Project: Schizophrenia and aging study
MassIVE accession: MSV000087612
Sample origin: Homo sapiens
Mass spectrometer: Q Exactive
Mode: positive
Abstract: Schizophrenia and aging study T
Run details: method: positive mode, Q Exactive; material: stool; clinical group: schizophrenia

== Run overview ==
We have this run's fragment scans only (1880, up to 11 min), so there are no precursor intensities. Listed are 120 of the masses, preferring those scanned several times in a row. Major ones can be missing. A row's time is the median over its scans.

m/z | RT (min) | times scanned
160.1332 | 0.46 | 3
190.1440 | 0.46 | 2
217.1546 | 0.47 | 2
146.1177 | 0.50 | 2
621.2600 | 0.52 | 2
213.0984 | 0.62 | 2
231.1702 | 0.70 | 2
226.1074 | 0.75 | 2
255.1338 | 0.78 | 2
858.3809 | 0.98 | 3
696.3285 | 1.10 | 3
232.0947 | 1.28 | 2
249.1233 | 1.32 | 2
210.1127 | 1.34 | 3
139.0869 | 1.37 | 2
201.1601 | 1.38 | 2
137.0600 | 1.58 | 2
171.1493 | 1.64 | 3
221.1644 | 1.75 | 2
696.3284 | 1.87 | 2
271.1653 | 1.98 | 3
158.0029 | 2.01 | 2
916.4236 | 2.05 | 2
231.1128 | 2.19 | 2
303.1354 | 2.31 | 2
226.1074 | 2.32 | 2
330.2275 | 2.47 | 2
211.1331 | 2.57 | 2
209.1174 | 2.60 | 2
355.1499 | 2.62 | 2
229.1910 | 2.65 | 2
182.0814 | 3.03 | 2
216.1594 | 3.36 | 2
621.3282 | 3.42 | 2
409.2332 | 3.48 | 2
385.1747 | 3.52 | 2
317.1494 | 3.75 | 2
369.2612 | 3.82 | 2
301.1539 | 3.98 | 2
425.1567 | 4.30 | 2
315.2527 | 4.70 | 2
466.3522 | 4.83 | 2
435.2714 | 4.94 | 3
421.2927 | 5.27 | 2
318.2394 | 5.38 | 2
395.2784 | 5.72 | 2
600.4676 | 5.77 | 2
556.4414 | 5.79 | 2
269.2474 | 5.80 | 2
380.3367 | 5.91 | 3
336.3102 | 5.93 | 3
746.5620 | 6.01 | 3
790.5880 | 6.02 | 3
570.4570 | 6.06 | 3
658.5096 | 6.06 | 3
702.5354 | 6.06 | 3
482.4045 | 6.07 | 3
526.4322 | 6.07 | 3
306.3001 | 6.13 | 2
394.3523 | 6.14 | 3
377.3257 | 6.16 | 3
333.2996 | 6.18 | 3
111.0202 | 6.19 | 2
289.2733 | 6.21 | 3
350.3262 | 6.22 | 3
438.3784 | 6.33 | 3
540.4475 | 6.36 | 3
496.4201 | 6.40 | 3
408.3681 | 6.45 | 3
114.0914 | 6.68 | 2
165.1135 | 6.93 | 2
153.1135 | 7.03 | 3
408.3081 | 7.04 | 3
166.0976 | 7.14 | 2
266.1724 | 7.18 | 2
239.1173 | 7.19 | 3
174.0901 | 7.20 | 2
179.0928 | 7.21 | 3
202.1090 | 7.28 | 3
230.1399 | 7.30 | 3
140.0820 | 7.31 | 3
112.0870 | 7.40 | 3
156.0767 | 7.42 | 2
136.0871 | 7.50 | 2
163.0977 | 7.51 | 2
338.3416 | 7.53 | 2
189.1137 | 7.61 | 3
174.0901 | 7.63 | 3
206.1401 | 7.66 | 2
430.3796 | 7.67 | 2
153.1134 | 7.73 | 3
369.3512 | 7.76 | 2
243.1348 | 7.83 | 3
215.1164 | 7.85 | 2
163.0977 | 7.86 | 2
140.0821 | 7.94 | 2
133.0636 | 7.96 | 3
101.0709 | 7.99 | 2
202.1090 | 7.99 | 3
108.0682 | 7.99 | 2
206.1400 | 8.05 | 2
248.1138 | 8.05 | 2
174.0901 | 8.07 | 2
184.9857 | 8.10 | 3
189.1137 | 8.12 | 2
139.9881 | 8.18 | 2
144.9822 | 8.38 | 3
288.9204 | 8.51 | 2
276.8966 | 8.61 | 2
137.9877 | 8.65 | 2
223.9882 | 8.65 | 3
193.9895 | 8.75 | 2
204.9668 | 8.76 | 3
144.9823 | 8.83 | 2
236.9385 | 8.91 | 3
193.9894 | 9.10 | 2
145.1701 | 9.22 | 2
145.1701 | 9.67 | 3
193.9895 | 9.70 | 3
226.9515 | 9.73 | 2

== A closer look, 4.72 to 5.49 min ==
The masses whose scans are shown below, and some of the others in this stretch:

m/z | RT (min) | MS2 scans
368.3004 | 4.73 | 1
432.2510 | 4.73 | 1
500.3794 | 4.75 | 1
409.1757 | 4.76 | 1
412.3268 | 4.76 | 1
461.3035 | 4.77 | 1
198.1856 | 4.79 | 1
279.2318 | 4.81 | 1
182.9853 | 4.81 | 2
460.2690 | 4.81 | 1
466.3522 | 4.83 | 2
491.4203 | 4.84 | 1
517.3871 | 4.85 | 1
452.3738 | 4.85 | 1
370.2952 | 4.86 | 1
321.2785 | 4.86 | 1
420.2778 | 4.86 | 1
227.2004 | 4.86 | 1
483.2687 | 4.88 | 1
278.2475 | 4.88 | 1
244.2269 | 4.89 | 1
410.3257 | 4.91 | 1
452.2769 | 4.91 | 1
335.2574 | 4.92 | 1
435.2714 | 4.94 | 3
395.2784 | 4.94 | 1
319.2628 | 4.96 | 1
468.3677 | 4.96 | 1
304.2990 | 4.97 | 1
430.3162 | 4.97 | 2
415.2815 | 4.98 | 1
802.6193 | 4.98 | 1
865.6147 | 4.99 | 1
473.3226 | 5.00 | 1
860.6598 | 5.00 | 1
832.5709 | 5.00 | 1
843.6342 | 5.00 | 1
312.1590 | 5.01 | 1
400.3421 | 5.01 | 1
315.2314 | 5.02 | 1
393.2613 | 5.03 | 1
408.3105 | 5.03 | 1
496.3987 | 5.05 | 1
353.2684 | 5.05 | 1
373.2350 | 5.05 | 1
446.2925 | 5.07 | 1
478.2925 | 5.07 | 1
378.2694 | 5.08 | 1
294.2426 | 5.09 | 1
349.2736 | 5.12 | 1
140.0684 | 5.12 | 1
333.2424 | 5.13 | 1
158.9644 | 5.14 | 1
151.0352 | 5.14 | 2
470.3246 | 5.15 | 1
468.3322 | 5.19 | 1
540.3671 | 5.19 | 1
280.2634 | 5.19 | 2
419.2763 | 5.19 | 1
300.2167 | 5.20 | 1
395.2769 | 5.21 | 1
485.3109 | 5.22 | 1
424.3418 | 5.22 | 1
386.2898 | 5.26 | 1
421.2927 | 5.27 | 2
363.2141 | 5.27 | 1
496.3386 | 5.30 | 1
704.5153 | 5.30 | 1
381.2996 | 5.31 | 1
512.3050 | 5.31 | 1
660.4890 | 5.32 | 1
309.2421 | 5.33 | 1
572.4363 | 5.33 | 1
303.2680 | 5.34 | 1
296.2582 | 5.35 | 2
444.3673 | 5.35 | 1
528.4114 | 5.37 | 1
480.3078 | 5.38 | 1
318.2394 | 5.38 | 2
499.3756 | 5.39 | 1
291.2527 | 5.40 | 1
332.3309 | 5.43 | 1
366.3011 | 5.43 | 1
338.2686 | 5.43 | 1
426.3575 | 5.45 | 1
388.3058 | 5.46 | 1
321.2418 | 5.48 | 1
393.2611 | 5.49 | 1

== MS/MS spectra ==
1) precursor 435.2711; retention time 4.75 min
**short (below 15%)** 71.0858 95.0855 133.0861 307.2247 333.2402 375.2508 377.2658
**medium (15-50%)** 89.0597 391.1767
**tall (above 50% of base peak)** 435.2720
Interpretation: Ion formula probably C23H40NaO6+.
Assigned peaks:
71.0858 = C5H11+
95.0855 = C7H11+
307.2247 = C17H32NaO3+
333.2402 = C19H34NaO3+
375.2508 = C21H36NaO4+ (C2H4O2 lost)
377.2658 = C21H38NaO4+ (C2H2O2 lost)
435.2720 = precursor

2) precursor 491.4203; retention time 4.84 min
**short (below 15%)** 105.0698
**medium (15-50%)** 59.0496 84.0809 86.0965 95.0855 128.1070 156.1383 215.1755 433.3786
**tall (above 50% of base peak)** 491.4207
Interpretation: Ion formula probably C30H55N2O3+.
Assigned peaks:
59.0496 = C3H7O+
84.0809 = C5H10N+
86.0965 = C5H12N+
95.0855 = C7H11+
105.0698 = C8H9+
128.1070 = C7H14NO+
156.1383 = C9H18NO+
215.1755 = C11H23N2O2+
433.3786 = C27H49N2O2+ (C3H6O lost)
491.4207 = precursor

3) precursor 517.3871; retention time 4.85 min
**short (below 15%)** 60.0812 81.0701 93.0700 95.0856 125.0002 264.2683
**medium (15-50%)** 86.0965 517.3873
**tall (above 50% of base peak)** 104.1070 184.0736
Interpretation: By mass alone: 104.1070 C5H14NO+, 95.0856 C7H11+, 93.0700 C7H9+, 86.0965 C5H12N+, 81.0701 C6H9+, 60.0812 C3H10N+.

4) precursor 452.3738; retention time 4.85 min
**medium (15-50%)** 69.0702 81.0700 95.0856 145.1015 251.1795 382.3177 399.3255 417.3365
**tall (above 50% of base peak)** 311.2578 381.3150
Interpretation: Likely formula C27H46O4 ([M+NH4]+, ion C27H50NO4+). Class: Steroids and steroid derivatives.
Assigned peaks:
69.0702 = C5H9+
81.0700 = C6H9+
95.0856 = C7H11+
145.1015 = C11H13+
311.2578 = C19H35O3+
381.3150 = C27H41O+
399.3255 = C27H43O2+ (2 H2O + NH3 lost)
417.3365 = C27H45O3+ (H2O + NH3 lost)

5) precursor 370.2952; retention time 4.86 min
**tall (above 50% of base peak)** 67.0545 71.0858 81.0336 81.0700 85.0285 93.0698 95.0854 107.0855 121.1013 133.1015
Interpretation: Ion formula C21H40NO4+; adduct and structure open.
Assigned peaks:
67.0545 = C5H7+
71.0858 = C5H11+
81.0336 = C5H5O+
81.0700 = C6H9+
85.0285 = C4H5O2+
93.0698 = C7H9+
95.0854 = C7H11+
107.0855 = C8H11+
121.1013 = C9H13+
133.1015 = C10H13+

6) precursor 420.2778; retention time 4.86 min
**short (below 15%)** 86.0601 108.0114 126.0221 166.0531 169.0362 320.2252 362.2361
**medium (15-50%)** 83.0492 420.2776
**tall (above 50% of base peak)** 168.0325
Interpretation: Ion formula C21H42NO5S+; adduct and structure open.
Assigned peaks:
83.0492 = C5H7O+
126.0221 = C2H8NO3S+
166.0531 = C5H12NO3S+
168.0325 = C4H10NO4S+
320.2252 = C16H34NO3S+
362.2361 = C18H36NO4S+ (C3H6O lost)
420.2776 = precursor

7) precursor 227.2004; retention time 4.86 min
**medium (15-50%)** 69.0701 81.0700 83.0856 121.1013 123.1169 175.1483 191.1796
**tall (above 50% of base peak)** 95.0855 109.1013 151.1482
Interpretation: Likely formula C14H26O2 ([M+H]+, ion C14H27O2+).
Assigned peaks:
69.0701 = C5H9+
81.0700 = C6H9+
83.0856 = C6H11+
95.0855 = C7H11+
109.1013 = C8H13+
121.1013 = C9H13+
123.1169 = C9H15+
151.1482 = C11H19+ (C3H8O2 lost)
175.1483 = C13H19+
191.1796 = C14H23+ (2 H2O lost)

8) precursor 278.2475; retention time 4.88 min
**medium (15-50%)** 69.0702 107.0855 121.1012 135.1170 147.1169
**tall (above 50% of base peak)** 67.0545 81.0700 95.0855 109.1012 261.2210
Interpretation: Ion formula C18H32NO+; adduct and structure open.
Assigned peaks:
67.0545 = C5H7+
69.0702 = C5H9+
81.0700 = C6H9+
95.0855 = C7H11+
107.0855 = C8H11+
109.1012 = C8H13+
121.1012 = C9H13+
135.1170 = C10H15+
147.1169 = C11H15+
261.2210 = C18H29O+ (NH3 lost)

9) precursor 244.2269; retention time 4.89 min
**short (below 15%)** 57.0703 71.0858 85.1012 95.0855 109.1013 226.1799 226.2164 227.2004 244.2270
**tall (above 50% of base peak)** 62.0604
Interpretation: Level 2: N-lauroylethanolamine | C14H29NO2 | [M+H]+ | CCCCCCCCCCCC(=O)NCCO Lipid shorthand: NAE 12:0. Branching and double-bond position are not determined by this spectrum. Belongs to Organic nitrogen compounds / Organonitrogen compounds.
Assigned peaks:
57.0703 = C4H9+
62.0604 = C2H8NO+
71.0858 = C5H11+
95.0855 = C7H11+
109.1013 = C8H13+
226.2164 = C14H28NO+ (H2O lost)
227.2004 = C14H27O2+ (NH3 lost)
244.2270 = precursor

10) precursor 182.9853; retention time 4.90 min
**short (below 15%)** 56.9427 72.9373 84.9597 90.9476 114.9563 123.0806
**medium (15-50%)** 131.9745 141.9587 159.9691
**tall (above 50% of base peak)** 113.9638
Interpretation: Likely inorganic or metal-containing ion.

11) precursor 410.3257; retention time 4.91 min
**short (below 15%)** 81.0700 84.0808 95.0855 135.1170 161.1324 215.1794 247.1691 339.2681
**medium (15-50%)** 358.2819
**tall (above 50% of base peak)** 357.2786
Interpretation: Ion formula C24H44NO4+; adduct and structure open. Class: Steroids and steroid derivatives.
Assigned peaks:
81.0700 = C6H9+
95.0855 = C7H11+
135.1170 = C10H15+
161.1324 = C12H17+
215.1794 = C16H23+
339.2681 = C24H35O+
357.2786 = C24H37O2+ (2 H2O + NH3 lost)

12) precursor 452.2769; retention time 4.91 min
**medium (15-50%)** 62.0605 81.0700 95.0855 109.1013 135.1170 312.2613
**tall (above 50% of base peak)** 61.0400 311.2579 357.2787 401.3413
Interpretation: Fragments are those of a lysophosphatidylethanolamine. Mass fits LPE 16:1, C21H42NO7P, as [M+H]+.
Assigned peaks:
62.0605 = C2H8NO+
81.0700 = C6H9+
95.0855 = C7H11+
109.1013 = C8H13+
135.1170 = C10H15+
311.2579 = C19H35O3+

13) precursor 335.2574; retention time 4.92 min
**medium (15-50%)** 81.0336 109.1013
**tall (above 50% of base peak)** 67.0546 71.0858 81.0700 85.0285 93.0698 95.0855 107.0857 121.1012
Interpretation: Ion formula C21H35O3+; adduct and structure open.
Assigned peaks:
67.0546 = C5H7+
71.0858 = C5H11+
81.0336 = C5H5O+
81.0700 = C6H9+
85.0285 = C4H5O2+
93.0698 = C7H9+
95.0855 = C7H11+
107.0857 = C8H11+
109.1013 = C8H13+
121.1012 = C9H13+

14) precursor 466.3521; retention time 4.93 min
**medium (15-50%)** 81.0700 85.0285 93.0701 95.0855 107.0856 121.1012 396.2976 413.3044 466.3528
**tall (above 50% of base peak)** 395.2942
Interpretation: Likely formula C27H44O5 ([M+NH4]+, ion C27H48NO5+). Class: Steroids and steroid derivatives.
Assigned peaks:
81.0700 = C6H9+
85.0285 = C4H5O2+
93.0701 = C7H9+
95.0855 = C7H11+
107.0856 = C8H11+
121.1012 = C9H13+
395.2942 = C27H39O2+
413.3044 = C27H41O3+ (2 H2O + NH3 lost)
466.3528 = precursor

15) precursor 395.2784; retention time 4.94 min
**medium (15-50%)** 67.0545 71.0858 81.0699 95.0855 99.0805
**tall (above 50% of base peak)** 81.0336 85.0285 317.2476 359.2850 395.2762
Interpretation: By mass alone: 99.0805 C6H11O+, 95.0855 C7H11+, 85.0285 C4H5O2+, 81.0699 C6H9+, 81.0336 C5H5O+, 71.0858 C5H11+, 67.0545 C5H7+.

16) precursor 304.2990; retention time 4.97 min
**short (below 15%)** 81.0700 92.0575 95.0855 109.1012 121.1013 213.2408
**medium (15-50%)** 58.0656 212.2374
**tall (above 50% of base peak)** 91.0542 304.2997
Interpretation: Benzododecinium, CCCCCCCCCCCC[N+](C)(C)Cc1ccccc1 or a close isomer (C21H38N, [M]+). Class: Benzene and substituted derivatives.
Assigned peaks:
58.0656 = C3H8N+
91.0542 = C7H7+
212.2374 = C14H30N+ (C7H8 lost)
304.2997 = precursor

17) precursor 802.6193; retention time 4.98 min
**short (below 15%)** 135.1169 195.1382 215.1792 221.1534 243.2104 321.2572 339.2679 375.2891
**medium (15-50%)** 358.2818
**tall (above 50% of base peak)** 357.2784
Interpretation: Ion formula C48H84NO8+; adduct and structure open. This ion alone may not settle the call.
Assigned peaks:
135.1169 = C10H15+
195.1382 = C12H19O2+
215.1792 = C16H23+
221.1534 = C14H21O2+
243.2104 = C18H27+
321.2572 = C24H33+
339.2679 = C24H35O+
357.2784 = C24H37O2+
375.2891 = C24H39O3+

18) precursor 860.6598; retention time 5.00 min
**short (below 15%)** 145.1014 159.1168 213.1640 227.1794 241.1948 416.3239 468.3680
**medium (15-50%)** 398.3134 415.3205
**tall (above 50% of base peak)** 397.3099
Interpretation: By mass alone: 159.1168 C12H15+, 145.1014 C11H13+.

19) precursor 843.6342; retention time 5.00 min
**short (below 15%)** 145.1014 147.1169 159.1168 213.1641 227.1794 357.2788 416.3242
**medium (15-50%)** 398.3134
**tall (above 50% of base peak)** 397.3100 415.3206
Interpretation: By mass alone: 159.1168 C12H15+, 145.1014 C11H13+.

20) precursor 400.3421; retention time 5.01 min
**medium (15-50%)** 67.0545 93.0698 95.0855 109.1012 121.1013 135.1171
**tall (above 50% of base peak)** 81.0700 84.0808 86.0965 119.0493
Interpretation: Ion formula probably C23H46NO4+.
Assigned peaks:
67.0545 = C5H7+
81.0700 = C6H9+
84.0808 = C5H10N+
86.0965 = C5H12N+
93.0698 = C7H9+
95.0855 = C7H11+
109.1012 = C8H13+
119.0493 = C8H7O+
121.1013 = C9H13+
135.1171 = C10H15+

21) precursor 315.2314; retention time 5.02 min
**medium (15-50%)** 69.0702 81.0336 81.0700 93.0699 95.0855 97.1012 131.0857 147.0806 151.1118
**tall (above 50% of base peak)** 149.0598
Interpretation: Ion formula C21H31O2+; adduct and structure open.
Assigned peaks:
69.0702 = C5H9+
81.0336 = C5H5O+
81.0700 = C6H9+
93.0699 = C7H9+
95.0855 = C7H11+
97.1012 = C7H13+
131.0857 = C10H11+
147.0806 = C10H11O+
149.0598 = C9H9O2+
151.1118 = C10H15O+

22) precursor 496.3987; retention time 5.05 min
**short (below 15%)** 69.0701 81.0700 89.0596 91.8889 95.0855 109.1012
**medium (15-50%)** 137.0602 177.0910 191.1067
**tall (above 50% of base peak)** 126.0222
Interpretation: By mass alone: 137.0602 C8H9O2+, 109.1012 C8H13+, 95.0855 C7H11+, 89.0596 C4H9O2+, 81.0700 C6H9+, 69.0701 C5H9+.

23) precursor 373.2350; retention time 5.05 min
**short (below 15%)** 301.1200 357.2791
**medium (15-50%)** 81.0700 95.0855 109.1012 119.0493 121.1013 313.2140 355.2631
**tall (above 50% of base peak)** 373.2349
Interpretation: A weak lead: MG 18:4, C21H34O4, [M+Na]+. This ion alone may not settle the call.
Assigned peaks:
81.0700 = C6H9+
95.0855 = C7H11+
109.1012 = C8H13+
119.0493 = C8H7O+
121.1013 = C9H13+
313.2140 = C19H30NaO2+ (C2H4O2 lost)
373.2349 = precursor

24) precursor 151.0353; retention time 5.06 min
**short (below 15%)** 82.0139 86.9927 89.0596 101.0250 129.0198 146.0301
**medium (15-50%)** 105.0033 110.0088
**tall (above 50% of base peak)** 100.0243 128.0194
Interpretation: Likely magnesium adduct ion: MgC5H7N2O2+.

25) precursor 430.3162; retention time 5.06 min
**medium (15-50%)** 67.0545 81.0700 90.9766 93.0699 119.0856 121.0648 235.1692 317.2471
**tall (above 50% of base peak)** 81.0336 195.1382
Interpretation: Ion formula probably C23H44NO6+.
Assigned peaks:
67.0545 = C5H7+
81.0336 = C5H5O+
81.0700 = C6H9+
93.0699 = C7H9+
119.0856 = C9H11+
121.0648 = C8H9O+
195.1382 = C12H19O2+
235.1692 = C15H23O2+
317.2471 = C21H33O2+

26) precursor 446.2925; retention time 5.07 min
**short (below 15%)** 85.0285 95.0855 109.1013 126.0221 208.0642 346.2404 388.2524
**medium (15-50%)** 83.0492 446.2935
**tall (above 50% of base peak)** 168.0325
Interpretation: By mass alone: 83.0492 C5H7O+. Formula candidates: C23H44NO5S+ 0.40. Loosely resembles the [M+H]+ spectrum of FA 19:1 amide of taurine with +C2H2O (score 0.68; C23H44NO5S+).

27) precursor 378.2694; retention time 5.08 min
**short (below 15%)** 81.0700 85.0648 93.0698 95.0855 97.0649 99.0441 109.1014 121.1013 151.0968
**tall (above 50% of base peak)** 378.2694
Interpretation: By mass alone: 151.0968 C6H15O4+, 121.1013 C9H13+, 109.1014 C8H13+, 99.0441 C5H7O2+, 97.0649 C6H9O+, 95.0855 C7H11+, 93.0698 C7H9+, 85.0648 C5H9O+, 81.0700 C6H9+.

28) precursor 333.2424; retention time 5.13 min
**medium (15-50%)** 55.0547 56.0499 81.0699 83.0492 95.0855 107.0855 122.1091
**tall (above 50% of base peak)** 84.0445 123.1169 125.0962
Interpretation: Likely formula C21H32O3 ([M+H]+, ion C21H33O3+).
Assigned peaks:
55.0547 = C4H7+
81.0699 = C6H9+
83.0492 = C5H7O+
95.0855 = C7H11+
107.0855 = C8H11+
123.1169 = C9H15+
125.0962 = C8H13O+
Structure candidates for C21H32O3 [M+H]+, most likely first:
Methoxycoronarin D, C=C1CCC2C(C)(C)CCCC2(C)C1CC=C1CC(OC)OC1=O, p=0.31
something else, p=0.69

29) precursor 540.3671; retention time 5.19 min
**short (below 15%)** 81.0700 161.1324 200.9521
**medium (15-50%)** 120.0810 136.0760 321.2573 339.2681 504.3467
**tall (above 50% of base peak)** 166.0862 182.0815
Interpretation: Ion formula probably C33H50NO5+. A better scan would help confirm this.
Assigned peaks:
81.0700 = C6H9+
120.0810 = C8H10N+
136.0760 = C8H10NO+
161.1324 = C12H17+
166.0862 = C9H12NO2+
182.0815 = C9H12NO3+
321.2573 = C24H33+
339.2681 = C24H35O+
504.3467 = C33H46NO3+ (2 H2O lost)
Structure candidates for C33H49NO5 [M+H]+, most likely first:
tyrosinolithocholic acid, CC(CCC(=O)NC(Cc1ccc(O)cc1)C(=O)O)C1CCC2C3CCC4CC(O)CCC4(C)C3CCC12C, p=0.20
CC(CCC(=O)NC(Cc1ccc(O)cc1)C(=O)O)C1CCC2C3C(O)CC4CCCCC4(C)C3CCC12C (in silico), p=0.03
something else, p=0.77

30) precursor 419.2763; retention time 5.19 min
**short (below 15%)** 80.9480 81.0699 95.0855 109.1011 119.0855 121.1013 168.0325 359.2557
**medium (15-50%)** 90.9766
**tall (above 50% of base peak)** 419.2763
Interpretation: Ion formula probably C23H40NaO5+. This ion alone may not settle the call.

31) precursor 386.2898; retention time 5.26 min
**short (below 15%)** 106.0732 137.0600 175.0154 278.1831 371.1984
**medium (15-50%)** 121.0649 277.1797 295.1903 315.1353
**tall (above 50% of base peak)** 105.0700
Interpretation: Ion formula probably C21H40NO5+.
Assigned peaks:
105.0700 = C8H9+
121.0649 = C8H9O+
137.0600 = C8H9O2+

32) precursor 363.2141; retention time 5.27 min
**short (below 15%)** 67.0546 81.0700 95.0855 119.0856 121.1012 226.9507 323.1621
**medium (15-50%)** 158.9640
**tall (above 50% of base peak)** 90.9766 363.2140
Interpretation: Ion formula C19H32NaO5+; adduct and structure open. This ion alone may not settle the call.

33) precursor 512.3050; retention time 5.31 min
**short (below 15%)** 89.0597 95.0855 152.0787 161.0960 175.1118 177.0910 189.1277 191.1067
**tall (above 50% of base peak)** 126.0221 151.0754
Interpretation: Likely formula C27H45NO6S ([M+H]+, ion C27H46NO6S+).
Assigned peaks:
95.0855 = C7H11+
126.0221 = C2H8NO3S+
151.0754 = C9H11O2+
161.0960 = C11H13O+
175.1118 = C12H15O+
189.1277 = C13H17O+
191.1067 = C12H15O2+
Structure candidates for C27H45NO6S [M+H]+, most likely first:
Cc1c(O)cc2c(c1C)OC(C)(CCCC(C)CCCC(C)CCC(=O)NCCS(=O)(=O)O)CC2 (in silico), p=0.17
something else, p=0.83

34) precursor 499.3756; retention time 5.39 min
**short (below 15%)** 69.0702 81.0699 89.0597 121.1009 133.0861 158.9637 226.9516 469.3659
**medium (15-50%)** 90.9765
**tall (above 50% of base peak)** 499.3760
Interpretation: Mass differences fit CH2O to 469.3659. By mass alone: 133.0861 C6H13O3+, 121.1009 C9H13+, 89.0597 C4H9O2+, 81.0699 C6H9+, 69.0702 C5H9+.

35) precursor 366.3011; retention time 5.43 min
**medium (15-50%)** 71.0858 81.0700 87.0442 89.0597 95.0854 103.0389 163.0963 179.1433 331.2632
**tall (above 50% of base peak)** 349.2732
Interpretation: Ion formula probably C22H40NO3+.
Assigned peaks:
71.0858 = C5H11+
81.0700 = C6H9+
87.0442 = C4H7O2+
95.0854 = C7H11+
103.0389 = C4H7O3+
179.1433 = C12H19O+
331.2632 = C22H35O2+ (H2O + NH3 lost)
349.2732 = C22H37O3+ (NH3 lost)

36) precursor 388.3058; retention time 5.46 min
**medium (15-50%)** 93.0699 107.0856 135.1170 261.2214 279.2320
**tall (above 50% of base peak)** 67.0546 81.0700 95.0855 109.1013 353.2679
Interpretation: Likely formula C21H38O5 ([M+NH4]+, ion C21H42NO5+).
Assigned peaks:
67.0546 = C5H7+
81.0700 = C6H9+
93.0699 = C7H9+
95.0855 = C7H11+
107.0856 = C8H11+
109.1013 = C8H13+
135.1170 = C10H15+
261.2214 = C18H29O+
279.2320 = C18H31O2+
353.2679 = C21H37O4+ (H2O + NH3 lost)

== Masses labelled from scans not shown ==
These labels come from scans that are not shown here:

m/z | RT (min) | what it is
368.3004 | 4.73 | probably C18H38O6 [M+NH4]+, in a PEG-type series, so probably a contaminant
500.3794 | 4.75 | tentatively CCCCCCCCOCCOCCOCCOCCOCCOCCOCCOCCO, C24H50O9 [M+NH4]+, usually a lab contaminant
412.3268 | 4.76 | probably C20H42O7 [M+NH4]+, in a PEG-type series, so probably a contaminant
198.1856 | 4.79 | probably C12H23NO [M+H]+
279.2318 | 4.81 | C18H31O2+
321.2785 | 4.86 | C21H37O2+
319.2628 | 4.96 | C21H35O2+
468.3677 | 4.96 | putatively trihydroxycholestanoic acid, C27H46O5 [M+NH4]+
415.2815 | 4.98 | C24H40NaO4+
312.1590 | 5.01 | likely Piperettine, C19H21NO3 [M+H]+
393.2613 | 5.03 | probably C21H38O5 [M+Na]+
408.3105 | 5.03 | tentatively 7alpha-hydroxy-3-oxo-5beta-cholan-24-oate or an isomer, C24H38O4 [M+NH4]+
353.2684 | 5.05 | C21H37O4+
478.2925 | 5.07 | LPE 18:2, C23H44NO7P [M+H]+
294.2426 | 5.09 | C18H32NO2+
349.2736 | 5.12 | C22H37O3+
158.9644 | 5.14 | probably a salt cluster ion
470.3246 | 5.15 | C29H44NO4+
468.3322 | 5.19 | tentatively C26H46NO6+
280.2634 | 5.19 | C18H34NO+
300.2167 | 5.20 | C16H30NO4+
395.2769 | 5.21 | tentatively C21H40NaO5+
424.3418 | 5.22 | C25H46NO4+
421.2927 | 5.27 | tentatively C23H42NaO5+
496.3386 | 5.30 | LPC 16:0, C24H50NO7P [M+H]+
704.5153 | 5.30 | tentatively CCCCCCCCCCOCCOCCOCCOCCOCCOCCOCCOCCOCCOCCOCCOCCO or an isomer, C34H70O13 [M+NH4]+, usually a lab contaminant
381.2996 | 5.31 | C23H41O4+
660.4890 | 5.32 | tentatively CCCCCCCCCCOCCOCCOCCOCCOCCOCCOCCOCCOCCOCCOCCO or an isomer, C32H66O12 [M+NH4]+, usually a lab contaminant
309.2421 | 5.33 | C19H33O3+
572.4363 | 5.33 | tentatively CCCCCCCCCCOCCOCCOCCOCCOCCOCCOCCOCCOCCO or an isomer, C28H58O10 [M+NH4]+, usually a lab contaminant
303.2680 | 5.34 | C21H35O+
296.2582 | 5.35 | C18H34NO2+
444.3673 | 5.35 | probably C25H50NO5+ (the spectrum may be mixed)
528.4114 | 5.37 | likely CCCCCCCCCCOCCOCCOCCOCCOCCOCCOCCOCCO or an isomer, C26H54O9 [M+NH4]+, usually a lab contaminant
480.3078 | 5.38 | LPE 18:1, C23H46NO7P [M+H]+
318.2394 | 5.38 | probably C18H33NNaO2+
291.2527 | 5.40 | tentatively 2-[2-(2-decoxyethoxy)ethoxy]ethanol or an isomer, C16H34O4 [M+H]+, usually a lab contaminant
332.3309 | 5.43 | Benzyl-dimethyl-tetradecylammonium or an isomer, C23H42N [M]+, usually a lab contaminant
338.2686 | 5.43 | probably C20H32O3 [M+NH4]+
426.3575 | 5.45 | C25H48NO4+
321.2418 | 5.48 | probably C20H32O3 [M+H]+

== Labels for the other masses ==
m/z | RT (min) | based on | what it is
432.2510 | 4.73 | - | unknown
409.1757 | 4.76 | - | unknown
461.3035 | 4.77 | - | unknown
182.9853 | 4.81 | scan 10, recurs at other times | probably an inorganic or metal-containing ion (perhaps background, or a peak's tail)
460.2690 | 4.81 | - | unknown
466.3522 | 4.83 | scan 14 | probably C27H44O5 [M+NH4]+
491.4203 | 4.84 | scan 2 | tentatively C30H55N2O3+
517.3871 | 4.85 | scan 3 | unknown
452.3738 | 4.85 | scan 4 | probably C27H46O4 [M+NH4]+
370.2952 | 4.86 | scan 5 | C21H40NO4+
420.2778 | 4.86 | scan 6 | C21H42NO5S+
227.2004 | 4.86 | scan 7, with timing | probably [M+H-NH3]+ of the molecule that gives 244.2269 (putatively N-lauroylethanolamine or an isomer)
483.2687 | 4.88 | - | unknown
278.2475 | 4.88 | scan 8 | C18H32NO+
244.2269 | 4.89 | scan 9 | putatively N-lauroylethanolamine or an isomer, C14H29NO2 [M+H]+
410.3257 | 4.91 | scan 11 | C24H44NO4+
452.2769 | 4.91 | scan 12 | LPE 16:1, C21H42NO7P [M+H]+
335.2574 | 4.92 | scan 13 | C21H35O3+
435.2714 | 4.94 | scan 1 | tentatively C23H40NaO6+
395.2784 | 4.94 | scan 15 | unknown
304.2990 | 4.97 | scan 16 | Benzododecinium or an isomer, C21H38N [M]+, usually a lab contaminant
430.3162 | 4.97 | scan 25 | tentatively C23H44NO6+
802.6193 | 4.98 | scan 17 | probably C48H84NO8+
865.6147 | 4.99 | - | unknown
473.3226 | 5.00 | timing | probably [M+Na]+ of the molecule that gives 468.3677 (putatively trihydroxycholestanoic acid)
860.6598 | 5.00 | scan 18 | unknown
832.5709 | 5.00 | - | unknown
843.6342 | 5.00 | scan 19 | unknown
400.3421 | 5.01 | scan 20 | tentatively C23H46NO4+
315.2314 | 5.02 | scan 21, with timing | probably [M+H-2H2O]+ of the molecule that gives 373.2350 (tentatively MG 18:4)
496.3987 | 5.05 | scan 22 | unknown
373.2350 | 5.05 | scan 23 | tentatively MG 18:4, C21H34O4 [M+Na]+
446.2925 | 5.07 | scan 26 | unknown
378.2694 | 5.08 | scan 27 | unknown
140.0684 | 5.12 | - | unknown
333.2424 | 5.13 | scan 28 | probably C21H32O3 [M+H]+
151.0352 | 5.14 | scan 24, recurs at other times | probably a magnesium adduct ion (perhaps background, or a peak's tail)
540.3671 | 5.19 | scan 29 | tentatively C33H50NO5+
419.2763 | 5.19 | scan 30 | tentatively C23H40NaO5+
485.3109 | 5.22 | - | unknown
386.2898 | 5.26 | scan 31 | tentatively C21H40NO5+
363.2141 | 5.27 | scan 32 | probably C19H32NaO5+
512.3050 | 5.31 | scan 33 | probably C27H45NO6S [M+H]+
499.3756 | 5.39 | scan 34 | unknown
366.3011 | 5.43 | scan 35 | tentatively C22H40NO3+
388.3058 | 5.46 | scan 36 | probably C21H38O5 [M+NH4]+
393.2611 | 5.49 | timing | probably [M+Na]+ of the molecule that gives 388.3058 (C21H38O5)

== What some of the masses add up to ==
- At 4.89 min, 2 masses probably come from one molecule, putatively N-lauroylethanolamine or an isomer (C14H29NO2): 244.2269 [M+H]+ and 227.2004 [M+H-NH3]+.
- At 4.96 min, 2 masses probably come from one molecule, putatively trihydroxycholestanoic acid (C27H46O5): 468.3677 [M+NH4]+ and 473.3226 [M+Na]+.
- At 5.05 min, 2 masses probably come from one molecule, tentatively MG 18:4 (C21H34O4): 373.2350 [M+Na]+ and 315.2314 [M+H-2H2O]+.
- At 5.46 min, 2 masses probably come from one molecule, C21H38O5: 388.3058 [M+NH4]+ and 393.2611 [M+Na]+.